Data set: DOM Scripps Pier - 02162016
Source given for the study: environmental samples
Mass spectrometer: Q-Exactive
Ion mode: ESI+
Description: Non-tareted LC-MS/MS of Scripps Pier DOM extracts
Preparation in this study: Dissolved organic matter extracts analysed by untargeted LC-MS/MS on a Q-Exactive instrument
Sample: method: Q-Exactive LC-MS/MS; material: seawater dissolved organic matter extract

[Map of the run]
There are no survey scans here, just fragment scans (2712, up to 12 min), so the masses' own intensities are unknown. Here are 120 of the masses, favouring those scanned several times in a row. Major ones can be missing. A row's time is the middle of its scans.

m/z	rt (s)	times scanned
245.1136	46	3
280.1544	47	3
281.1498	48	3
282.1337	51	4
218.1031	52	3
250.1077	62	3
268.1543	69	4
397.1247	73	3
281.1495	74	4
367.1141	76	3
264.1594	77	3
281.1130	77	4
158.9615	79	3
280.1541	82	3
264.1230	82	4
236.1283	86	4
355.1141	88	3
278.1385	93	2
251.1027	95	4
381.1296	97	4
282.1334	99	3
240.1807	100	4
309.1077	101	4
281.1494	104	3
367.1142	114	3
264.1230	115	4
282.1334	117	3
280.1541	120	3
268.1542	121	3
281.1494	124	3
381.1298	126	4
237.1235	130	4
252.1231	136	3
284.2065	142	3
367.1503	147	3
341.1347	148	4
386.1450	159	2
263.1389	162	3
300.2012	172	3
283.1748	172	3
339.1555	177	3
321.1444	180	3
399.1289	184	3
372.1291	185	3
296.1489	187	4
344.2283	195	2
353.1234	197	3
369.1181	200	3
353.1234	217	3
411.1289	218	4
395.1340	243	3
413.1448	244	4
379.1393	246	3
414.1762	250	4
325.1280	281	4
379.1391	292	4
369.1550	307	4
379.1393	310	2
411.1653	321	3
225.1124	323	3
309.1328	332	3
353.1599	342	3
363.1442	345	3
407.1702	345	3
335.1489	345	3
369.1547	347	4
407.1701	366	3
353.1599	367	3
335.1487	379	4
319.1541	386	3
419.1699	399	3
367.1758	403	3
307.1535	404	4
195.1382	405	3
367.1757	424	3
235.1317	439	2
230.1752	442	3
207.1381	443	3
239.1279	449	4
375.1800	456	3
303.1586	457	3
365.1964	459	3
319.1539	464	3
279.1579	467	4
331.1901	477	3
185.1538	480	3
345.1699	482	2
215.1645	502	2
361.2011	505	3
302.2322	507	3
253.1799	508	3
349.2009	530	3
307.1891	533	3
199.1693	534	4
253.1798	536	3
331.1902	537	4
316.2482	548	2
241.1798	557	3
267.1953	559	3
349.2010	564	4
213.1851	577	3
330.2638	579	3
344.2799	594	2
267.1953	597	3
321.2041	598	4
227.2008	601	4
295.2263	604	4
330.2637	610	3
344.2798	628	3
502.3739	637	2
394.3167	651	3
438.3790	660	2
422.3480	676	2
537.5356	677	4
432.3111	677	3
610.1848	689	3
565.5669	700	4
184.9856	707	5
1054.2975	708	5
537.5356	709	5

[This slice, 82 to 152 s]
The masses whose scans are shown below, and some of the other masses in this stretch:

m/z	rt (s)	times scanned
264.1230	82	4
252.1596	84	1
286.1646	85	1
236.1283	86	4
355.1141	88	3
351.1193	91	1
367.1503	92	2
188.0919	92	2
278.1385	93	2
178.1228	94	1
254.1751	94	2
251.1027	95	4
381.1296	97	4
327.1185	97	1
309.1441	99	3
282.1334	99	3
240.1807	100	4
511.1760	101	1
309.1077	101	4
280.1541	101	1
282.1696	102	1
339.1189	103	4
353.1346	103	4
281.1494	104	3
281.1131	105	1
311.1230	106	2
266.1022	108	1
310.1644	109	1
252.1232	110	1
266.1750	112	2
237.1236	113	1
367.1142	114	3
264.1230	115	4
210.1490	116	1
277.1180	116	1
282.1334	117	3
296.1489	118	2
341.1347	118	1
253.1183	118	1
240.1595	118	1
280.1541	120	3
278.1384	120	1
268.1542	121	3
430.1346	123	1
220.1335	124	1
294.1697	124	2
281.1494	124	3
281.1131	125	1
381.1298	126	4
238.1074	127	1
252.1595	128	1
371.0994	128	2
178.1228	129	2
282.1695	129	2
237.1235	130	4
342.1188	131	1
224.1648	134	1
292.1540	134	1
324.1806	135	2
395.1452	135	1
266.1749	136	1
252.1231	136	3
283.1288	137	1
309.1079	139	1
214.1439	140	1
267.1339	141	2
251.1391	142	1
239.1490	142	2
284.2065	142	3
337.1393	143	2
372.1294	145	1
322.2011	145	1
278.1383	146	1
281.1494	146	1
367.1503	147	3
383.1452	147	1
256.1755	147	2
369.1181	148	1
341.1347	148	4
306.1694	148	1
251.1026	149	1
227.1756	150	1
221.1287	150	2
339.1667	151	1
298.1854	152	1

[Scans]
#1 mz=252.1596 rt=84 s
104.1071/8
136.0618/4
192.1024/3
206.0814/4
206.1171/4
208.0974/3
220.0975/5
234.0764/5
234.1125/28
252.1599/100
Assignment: Tentative composition C14H22NO3+.

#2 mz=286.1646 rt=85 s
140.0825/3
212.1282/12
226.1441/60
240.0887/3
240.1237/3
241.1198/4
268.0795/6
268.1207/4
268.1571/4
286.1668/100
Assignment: Tentative composition C14H24NO5+. Another ion of the same compound would help confirm this. Estimated probability 0.78.
Assigned peaks: 212.1282 = C11H18NO3+ | 226.1441 = C12H20NO3+ | 240.1237 = C12H18NO4+ | 286.1668 = C14H24NO5+ precursor

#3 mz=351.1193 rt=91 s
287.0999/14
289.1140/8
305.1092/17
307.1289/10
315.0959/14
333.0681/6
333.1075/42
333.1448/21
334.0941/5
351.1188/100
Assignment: Tentative composition C16H19N2O7+. A better scan would help confirm this. Estimated probability 0.77.
Assigned peaks: 287.0999 = C12H17NO7+• | 307.1289 = C15H19N2O5+ | 333.1075 = C16H17N2O6+ | 334.0941 = C16H16NO7+ | 351.1188 = C16H19N2O7+ precursor

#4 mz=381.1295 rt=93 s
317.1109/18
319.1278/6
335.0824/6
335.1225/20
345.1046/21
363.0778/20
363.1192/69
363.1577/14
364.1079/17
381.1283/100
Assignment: Losses from the precursor: H2O to 363.1192. Candidate ion formulas, none certain: C18H22FN2O4S+, score 0.14. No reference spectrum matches.

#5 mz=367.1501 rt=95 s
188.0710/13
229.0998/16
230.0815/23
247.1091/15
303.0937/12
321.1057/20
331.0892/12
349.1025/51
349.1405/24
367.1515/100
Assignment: The ion is C17H23N2O7+.

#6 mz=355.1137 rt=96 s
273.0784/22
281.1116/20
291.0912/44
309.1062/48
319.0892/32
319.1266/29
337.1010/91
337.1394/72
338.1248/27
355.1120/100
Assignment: No confident formula. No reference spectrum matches.

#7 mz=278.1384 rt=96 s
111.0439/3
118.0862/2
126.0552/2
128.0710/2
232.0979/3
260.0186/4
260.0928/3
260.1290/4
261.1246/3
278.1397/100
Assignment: Tentative composition C15H20NO4+. Estimated probability 0.81.
Assigned peaks: 111.0439 = C6H7O2+ | 118.0862 = C5H12NO2+ | 126.0552 = C6H8NO2+ | 128.0710 = C6H10NO2+ | 232.0979 = C13H14NO3+ | 260.1290 = C15H18NO3+ | 278.1397 = C15H20NO4+ precursor

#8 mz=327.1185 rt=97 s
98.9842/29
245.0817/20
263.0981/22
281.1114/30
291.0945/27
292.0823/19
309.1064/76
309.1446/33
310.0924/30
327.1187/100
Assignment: The ion is C14H19N2O7+. Another ion of the same compound would help confirm this.

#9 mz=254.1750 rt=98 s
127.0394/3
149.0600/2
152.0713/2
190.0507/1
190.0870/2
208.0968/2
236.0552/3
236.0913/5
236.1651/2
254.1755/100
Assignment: Tentative composition C14H24NO3+. This spectrum alone may not be enough to confirm it.

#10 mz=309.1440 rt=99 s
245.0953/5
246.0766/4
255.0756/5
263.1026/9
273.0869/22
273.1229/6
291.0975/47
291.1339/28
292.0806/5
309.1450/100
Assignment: Losses from the precursor: H2O to 291.1339, 2 H2O to 273.1229, C2H6O to 263.1026. No confident formula. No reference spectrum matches.

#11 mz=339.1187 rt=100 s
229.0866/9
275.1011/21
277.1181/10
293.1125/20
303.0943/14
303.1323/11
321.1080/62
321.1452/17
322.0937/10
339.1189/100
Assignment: Ion C15H19N2O7+, likely [M+H]+ of C15H18N2O7; structure open. Estimated probability 0.87.
Assigned peaks: 229.0866 = C14H13O3+ | 275.1011 = C11H17NO7+• | 277.1181 = C14H17N2O4+ | 293.1125 = C14H17N2O5+ | 321.1080 = C15H17N2O6+ | 322.0937 = C15H16NO7+ | 339.1189 = C15H19N2O7+ precursor

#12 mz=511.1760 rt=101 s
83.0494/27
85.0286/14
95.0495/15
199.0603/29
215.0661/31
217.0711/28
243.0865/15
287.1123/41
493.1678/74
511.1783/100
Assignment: Candidate ion formulas, none certain: C19H31N2O14+, score 0.63. Assuming C19H31N2O14+: peaks explained: 493.1678 C19H29N2O13+, 287.1123 C13H19O7+, 243.0865 C11H15O6+, 217.0711 C9H13O6+, 215.0661 C8H11N2O5+, 199.0603 C9H11O5+, 95.0495 C6H7O+, 85.0286 C4H5O2+, 83.0494 C5H7O+. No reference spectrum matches.

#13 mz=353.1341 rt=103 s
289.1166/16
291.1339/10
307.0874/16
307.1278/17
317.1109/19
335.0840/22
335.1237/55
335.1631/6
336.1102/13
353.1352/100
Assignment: Tentative composition C16H21N2O7+.

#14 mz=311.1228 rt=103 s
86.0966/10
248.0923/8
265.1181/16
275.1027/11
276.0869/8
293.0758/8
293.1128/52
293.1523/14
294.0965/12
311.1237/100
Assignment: Ion C14H19N2O6+, likely [M+H]+ of C14H18N2O6; structure open. Estimated probability 0.85.
Assigned peaks: 86.0966 = C5H12N+ | 248.0923 = C13H14NO4+ | 265.1181 = C13H17N2O4+ | 275.1027 = C14H15N2O4+ | 276.0869 = C14H14NO5+ | 293.1128 = C14H17N2O5+ | 294.0965 = C14H16NO6+ | 311.1237 = C14H19N2O6+ precursor

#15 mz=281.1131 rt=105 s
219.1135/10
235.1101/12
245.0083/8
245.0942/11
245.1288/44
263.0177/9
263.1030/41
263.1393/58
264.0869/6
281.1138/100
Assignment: Tentative composition C13H17N2O5+. Another ion of the same compound would help confirm this.

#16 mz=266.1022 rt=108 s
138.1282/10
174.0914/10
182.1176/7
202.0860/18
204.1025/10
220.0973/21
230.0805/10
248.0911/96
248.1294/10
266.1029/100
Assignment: Ion C13H16NO5+, likely [M+H]+ of C13H15NO5; structure open. Estimated probability 0.89.
Assigned peaks: 174.0914 = C11H12NO+ | 182.1176 = C10H16NO2+ | 202.0860 = C12H12NO2+ | 204.1025 = C12H14NO2+ | 220.0973 = C12H14NO3+ | 230.0805 = C13H12NO3+ | 248.0911 = C13H14NO4+ | 266.1029 = C13H16NO5+ precursor

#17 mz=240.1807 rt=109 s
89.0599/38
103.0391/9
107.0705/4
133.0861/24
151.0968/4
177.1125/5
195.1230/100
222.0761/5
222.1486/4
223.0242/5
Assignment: Ion C10H26NO5+, likely [M+NH4]+ of C10H22O5; structure open. Estimated probability 0.94.
Assigned peaks: 89.0599 = C4H9O2+ | 103.0391 = C4H7O3+ | 177.1125 = C8H17O4+ | 195.1230 = C8H19O5+
Chance of each structure for C10H22O5 [M+NH4]+: 3,6,9,12-Tetraoxatetradecan-1-ol, CCOCCOCCOCCOCCO (0.43) | something else (0.57)

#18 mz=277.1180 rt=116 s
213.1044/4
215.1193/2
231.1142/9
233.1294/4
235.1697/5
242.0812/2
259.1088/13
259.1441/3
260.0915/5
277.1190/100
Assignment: The ion is C14H17N2O4+. Estimated probability 1.00.
Assigned peaks: 233.1294 = C13H17N2O2+ | 242.0812 = C14H12NO3+ | 259.1088 = C14H15N2O3+ | 260.0915 = C14H14NO4+ | 277.1190 = C14H17N2O4+ precursor

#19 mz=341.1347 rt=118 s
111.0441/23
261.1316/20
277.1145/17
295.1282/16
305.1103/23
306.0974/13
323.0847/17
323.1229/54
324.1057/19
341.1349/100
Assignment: The ion is C15H21N2O7+. Estimated probability 0.99.
Assigned peaks: 111.0441 = C6H7O2+ | 295.1282 = C14H19N2O5+ | 306.0974 = C15H16NO6+ | 323.1229 = C15H19N2O6+ | 341.1349 = C15H21N2O7+ precursor

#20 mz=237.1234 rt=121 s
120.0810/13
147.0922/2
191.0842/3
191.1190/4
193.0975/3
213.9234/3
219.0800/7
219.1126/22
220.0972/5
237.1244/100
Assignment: The ion is C12H17N2O3+. Estimated probability 0.99.
Assigned peaks: 120.0810 = C8H10N+ | 147.0922 = C9H11N2+ | 191.1190 = C11H15N2O+ | 193.0975 = C10H13N2O2+ | 219.1126 = C12H15N2O2+ | 220.0972 = C12H14NO3+ | 237.1244 = C12H17N2O3+ precursor

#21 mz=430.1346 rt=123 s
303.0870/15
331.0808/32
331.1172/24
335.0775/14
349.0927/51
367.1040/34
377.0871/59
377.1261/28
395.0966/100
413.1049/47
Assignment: Tentative composition C18H24NO11+. Estimated probability 0.55.
Assigned peaks: 303.0870 = C16H15O6+ | 331.0808 = C17H15O7+ | 335.0775 = C16H15O8+ | 349.0927 = C17H17O8+ | 367.1040 = C17H19O9+ | 377.0871 = C18H17O9+ | 395.0966 = C18H19O10+

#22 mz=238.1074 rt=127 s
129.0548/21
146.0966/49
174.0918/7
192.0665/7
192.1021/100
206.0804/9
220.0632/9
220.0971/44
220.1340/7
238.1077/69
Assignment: Ion C12H16NO4+, likely [M+H]+ of C12H15NO4; structure open. Estimated probability 0.97. Class: Carboxylic acids and derivatives.
Assigned peaks: 129.0548 = C6H9O3+ | 146.0966 = C10H12N+ | 174.0918 = C11H12NO+ | 192.0665 = C10H10NO3+ | 192.1021 = C11H14NO2+ | 220.0971 = C12H14NO3+ | 238.1077 = C12H16NO4+ precursor

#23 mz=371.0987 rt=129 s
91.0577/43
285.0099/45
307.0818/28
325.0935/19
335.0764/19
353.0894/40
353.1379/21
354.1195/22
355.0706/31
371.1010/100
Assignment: Losses from the precursor: H2O to 353.0894, CH2O2 to 325.0935, CH2O2 + H2O to 307.0818. No confident formula. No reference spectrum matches.

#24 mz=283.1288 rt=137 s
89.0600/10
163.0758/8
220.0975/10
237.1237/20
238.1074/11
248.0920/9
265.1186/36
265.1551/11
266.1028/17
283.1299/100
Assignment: The ion is C13H19N2O5+. Estimated probability 0.98.
Assigned peaks: 89.0600 = C4H9O2+ | 163.0758 = C10H11O2+ | 220.0975 = C12H14NO3+ | 237.1237 = C12H17N2O3+ | 238.1074 = C12H16NO4+ | 248.0920 = C13H14NO4+ | 265.1186 = C13H17N2O4+ | 266.1028 = C13H16NO5+ | 283.1299 = C13H19N2O5+ precursor

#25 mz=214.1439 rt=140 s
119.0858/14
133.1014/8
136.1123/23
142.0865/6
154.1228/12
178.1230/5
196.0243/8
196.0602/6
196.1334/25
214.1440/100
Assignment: The ion is C11H20NO3+. Estimated probability 1.00.
Assigned peaks: 119.0858 = C9H11+ | 133.1014 = C10H13+ | 136.1123 = C9H14N+ | 142.0865 = C7H12NO2+ | 154.1228 = C9H16NO+ | 178.1230 = C11H16NO+ | 196.1334 = C11H18NO2+ | 214.1440 = C11H20NO3+ precursor

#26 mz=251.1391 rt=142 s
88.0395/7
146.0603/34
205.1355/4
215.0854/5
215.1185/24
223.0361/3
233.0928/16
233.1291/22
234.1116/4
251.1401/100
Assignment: Ion C13H19N2O3+, likely [M+H]+ of C13H18N2O3; structure open. Estimated probability 0.78.
Assigned peaks: 88.0395 = C3H6NO2+ | 146.0603 = C9H8NO+ | 215.1185 = C13H15N2O+ | 233.1291 = C13H17N2O2+ | 251.1401 = C13H19N2O3+ precursor

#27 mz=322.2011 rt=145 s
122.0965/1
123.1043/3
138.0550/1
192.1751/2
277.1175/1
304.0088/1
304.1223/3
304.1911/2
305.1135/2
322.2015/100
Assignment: Tentative composition C18H28NO4+. A better scan would help confirm this.

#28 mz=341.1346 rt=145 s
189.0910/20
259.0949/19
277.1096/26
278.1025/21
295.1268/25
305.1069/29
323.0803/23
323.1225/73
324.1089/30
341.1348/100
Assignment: The ion is C15H21N2O7+. Estimated probability 0.95.
Assigned peaks: 189.0910 = C12H13O2+ | 278.1025 = C14H16NO5+ | 324.1089 = C15H18NO7+ | 341.1348 = C15H21N2O7+ precursor

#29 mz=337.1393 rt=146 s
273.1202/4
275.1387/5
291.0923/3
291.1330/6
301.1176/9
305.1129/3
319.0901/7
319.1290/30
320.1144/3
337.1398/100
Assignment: The ion is C16H21N2O6+. Estimated probability 1.00.
Assigned peaks: 273.1202 = C12H19NO6+• | 275.1387 = C15H19N2O3+ | 301.1176 = C16H17N2O4+ | 305.1129 = C15H17N2O5+ | 319.1290 = C16H19N2O5+ | 320.1144 = C16H18NO6+ | 337.1398 = C16H21N2O6+ precursor

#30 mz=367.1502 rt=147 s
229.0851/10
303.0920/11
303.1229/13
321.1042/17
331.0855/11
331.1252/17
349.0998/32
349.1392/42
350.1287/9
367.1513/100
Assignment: The ion is C17H23N2O7+. A better scan would help confirm this. Estimated probability 0.97.
Assigned peaks: 349.1392 = C17H21N2O6+ | 367.1513 = C17H23N2O7+ precursor

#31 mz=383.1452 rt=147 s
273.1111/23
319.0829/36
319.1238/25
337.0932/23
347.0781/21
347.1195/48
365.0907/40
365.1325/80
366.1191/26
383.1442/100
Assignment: Tentative composition C17H23N2O8+. Estimated probability 0.66.
Assigned peaks: 319.0829 = C16H15O7+ | 337.0932 = C16H17O8+ | 366.1191 = C17H20NO8+ | 383.1442 = C17H23N2O8+ precursor

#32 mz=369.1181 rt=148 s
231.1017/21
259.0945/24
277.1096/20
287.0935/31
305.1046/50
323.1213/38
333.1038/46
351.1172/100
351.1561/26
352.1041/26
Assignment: Tentative composition C17H21O9+. A better scan would help confirm this.

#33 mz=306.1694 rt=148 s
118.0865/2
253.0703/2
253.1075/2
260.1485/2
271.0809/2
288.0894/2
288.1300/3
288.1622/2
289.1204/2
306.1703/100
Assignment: By mass alone: 118.0865 C5H12NO2+. No confident formula. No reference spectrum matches.

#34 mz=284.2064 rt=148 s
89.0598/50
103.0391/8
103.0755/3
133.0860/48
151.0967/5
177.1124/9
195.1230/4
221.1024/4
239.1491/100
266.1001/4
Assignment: Tentatively 3,6,9,12,15-Pentaoxaheptadecan-1-ol, CCOCCOCCOCCOCCOCCO (C12H26O6, [M+NH4]+). Estimated probability 0.53.
Assigned peaks: 89.0598 = C4H9O2+ | 103.0391 = C4H7O3+ | 133.0860 = C6H13O3+ | 151.0967 = C6H15O4+ | 239.1491 = C10H23O6+
Chance of each structure for C12H26O6 [M+NH4]+: 3,6,9,12,15-Pentaoxaheptadecan-1-ol, CCOCCOCCOCCOCCOCCO (0.53) | something else (0.47)

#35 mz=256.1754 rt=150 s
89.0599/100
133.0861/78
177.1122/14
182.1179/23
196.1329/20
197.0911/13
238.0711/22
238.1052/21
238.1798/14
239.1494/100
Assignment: Likely pentaethylene glycol, OCCOCCOCCOCCOCCO or a close isomer (C10H22O6, [M+NH4]+). Estimated probability 0.81.
Assigned peaks: 89.0599 = C4H9O2+ | 133.0861 = C6H13O3+ | 177.1122 = C8H17O4+ | 239.1494 = C10H23O6+
Chance of each structure for C10H22O6 [M+NH4]+: pentaethylene glycol, OCCOCCOCCOCCOCCO (0.37) | something else (0.63)

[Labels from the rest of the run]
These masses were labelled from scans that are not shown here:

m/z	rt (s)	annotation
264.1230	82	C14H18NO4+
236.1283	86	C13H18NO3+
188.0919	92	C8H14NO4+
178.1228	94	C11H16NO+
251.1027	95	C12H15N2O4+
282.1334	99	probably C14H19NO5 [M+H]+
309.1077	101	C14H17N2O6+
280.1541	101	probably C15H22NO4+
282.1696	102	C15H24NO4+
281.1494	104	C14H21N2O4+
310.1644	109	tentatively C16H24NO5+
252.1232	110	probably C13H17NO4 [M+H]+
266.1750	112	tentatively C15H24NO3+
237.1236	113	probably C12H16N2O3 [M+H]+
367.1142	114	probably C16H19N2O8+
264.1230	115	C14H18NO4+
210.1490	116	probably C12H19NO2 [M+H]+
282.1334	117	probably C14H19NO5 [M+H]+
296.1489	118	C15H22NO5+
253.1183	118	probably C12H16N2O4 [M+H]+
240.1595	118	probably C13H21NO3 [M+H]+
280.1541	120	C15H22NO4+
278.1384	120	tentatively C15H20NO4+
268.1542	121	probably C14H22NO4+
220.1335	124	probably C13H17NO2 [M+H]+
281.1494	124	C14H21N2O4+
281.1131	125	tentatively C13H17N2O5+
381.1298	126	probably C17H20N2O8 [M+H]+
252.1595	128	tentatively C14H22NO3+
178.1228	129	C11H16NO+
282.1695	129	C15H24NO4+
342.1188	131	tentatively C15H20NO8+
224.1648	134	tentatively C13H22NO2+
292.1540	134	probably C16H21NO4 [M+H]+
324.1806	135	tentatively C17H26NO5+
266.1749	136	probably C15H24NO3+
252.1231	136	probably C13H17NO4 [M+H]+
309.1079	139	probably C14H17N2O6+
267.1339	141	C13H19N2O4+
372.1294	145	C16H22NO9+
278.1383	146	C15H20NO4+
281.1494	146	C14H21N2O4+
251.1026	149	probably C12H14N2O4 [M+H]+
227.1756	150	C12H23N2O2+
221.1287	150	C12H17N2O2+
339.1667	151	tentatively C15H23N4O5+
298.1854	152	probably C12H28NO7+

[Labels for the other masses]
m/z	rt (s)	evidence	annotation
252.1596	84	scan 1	tentatively C14H22NO3+
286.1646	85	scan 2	tentatively C14H24NO5+
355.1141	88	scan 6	unassigned
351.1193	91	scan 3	tentatively C16H19N2O7+
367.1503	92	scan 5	probably C17H23N2O7+
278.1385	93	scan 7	tentatively C15H20NO4+
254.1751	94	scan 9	tentatively C14H24NO3+
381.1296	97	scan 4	unassigned
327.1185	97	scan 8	probably C14H19N2O7+
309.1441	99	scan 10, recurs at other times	unassigned (perhaps background, or a peak's tail)
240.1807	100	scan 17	probably C10H22O5 [M+NH4]+
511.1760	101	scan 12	unassigned
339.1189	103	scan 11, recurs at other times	probably C15H18N2O7 [M+H]+ (perhaps background, or a peak's tail)
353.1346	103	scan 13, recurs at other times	tentatively C16H21N2O7+ (perhaps background, or a peak's tail)
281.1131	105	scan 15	tentatively C13H17N2O5+
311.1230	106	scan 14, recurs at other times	probably C14H18N2O6 [M+H]+ (perhaps background, or a peak's tail)
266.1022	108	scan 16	probably C13H15NO5 [M+H]+
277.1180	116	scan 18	C14H17N2O4+
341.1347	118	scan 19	C15H21N2O7+
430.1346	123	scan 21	tentatively C18H24NO11+
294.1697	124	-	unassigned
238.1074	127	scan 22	probably C12H15NO4 [M+H]+
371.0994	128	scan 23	unassigned
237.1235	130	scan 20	C12H17N2O3+
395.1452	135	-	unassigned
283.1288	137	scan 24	C13H19N2O5+
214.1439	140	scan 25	C11H20NO3+
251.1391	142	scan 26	probably C13H18N2O3 [M+H]+
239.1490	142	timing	probably [M+H]+ of the molecule that gives 256.1755 (likely pentaethylene glycol or an isomer), usually a lab contaminant
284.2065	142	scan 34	tentatively 3,6,9,12,15-Pentaoxaheptadecan-1-ol, C12H26O6 [M+NH4]+, usually a lab contaminant
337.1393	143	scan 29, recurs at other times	C16H21N2O6+ (perhaps background, or a peak's tail)
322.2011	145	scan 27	tentatively C18H28NO4+
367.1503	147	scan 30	probably C17H23N2O7+
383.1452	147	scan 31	tentatively C17H23N2O8+
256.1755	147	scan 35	likely pentaethylene glycol or an isomer, C10H22O6 [M+NH4]+, usually a lab contaminant
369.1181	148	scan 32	tentatively C17H21O9+
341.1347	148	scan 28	C15H21N2O7+
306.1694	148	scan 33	unassigned

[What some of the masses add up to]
- At 147 s, 2 masses probably come from one molecule, likely pentaethylene glycol or an isomer (C10H22O6), usually a lab contaminant: 256.1755 [M+NH4]+ and 239.1490 [M+H]+.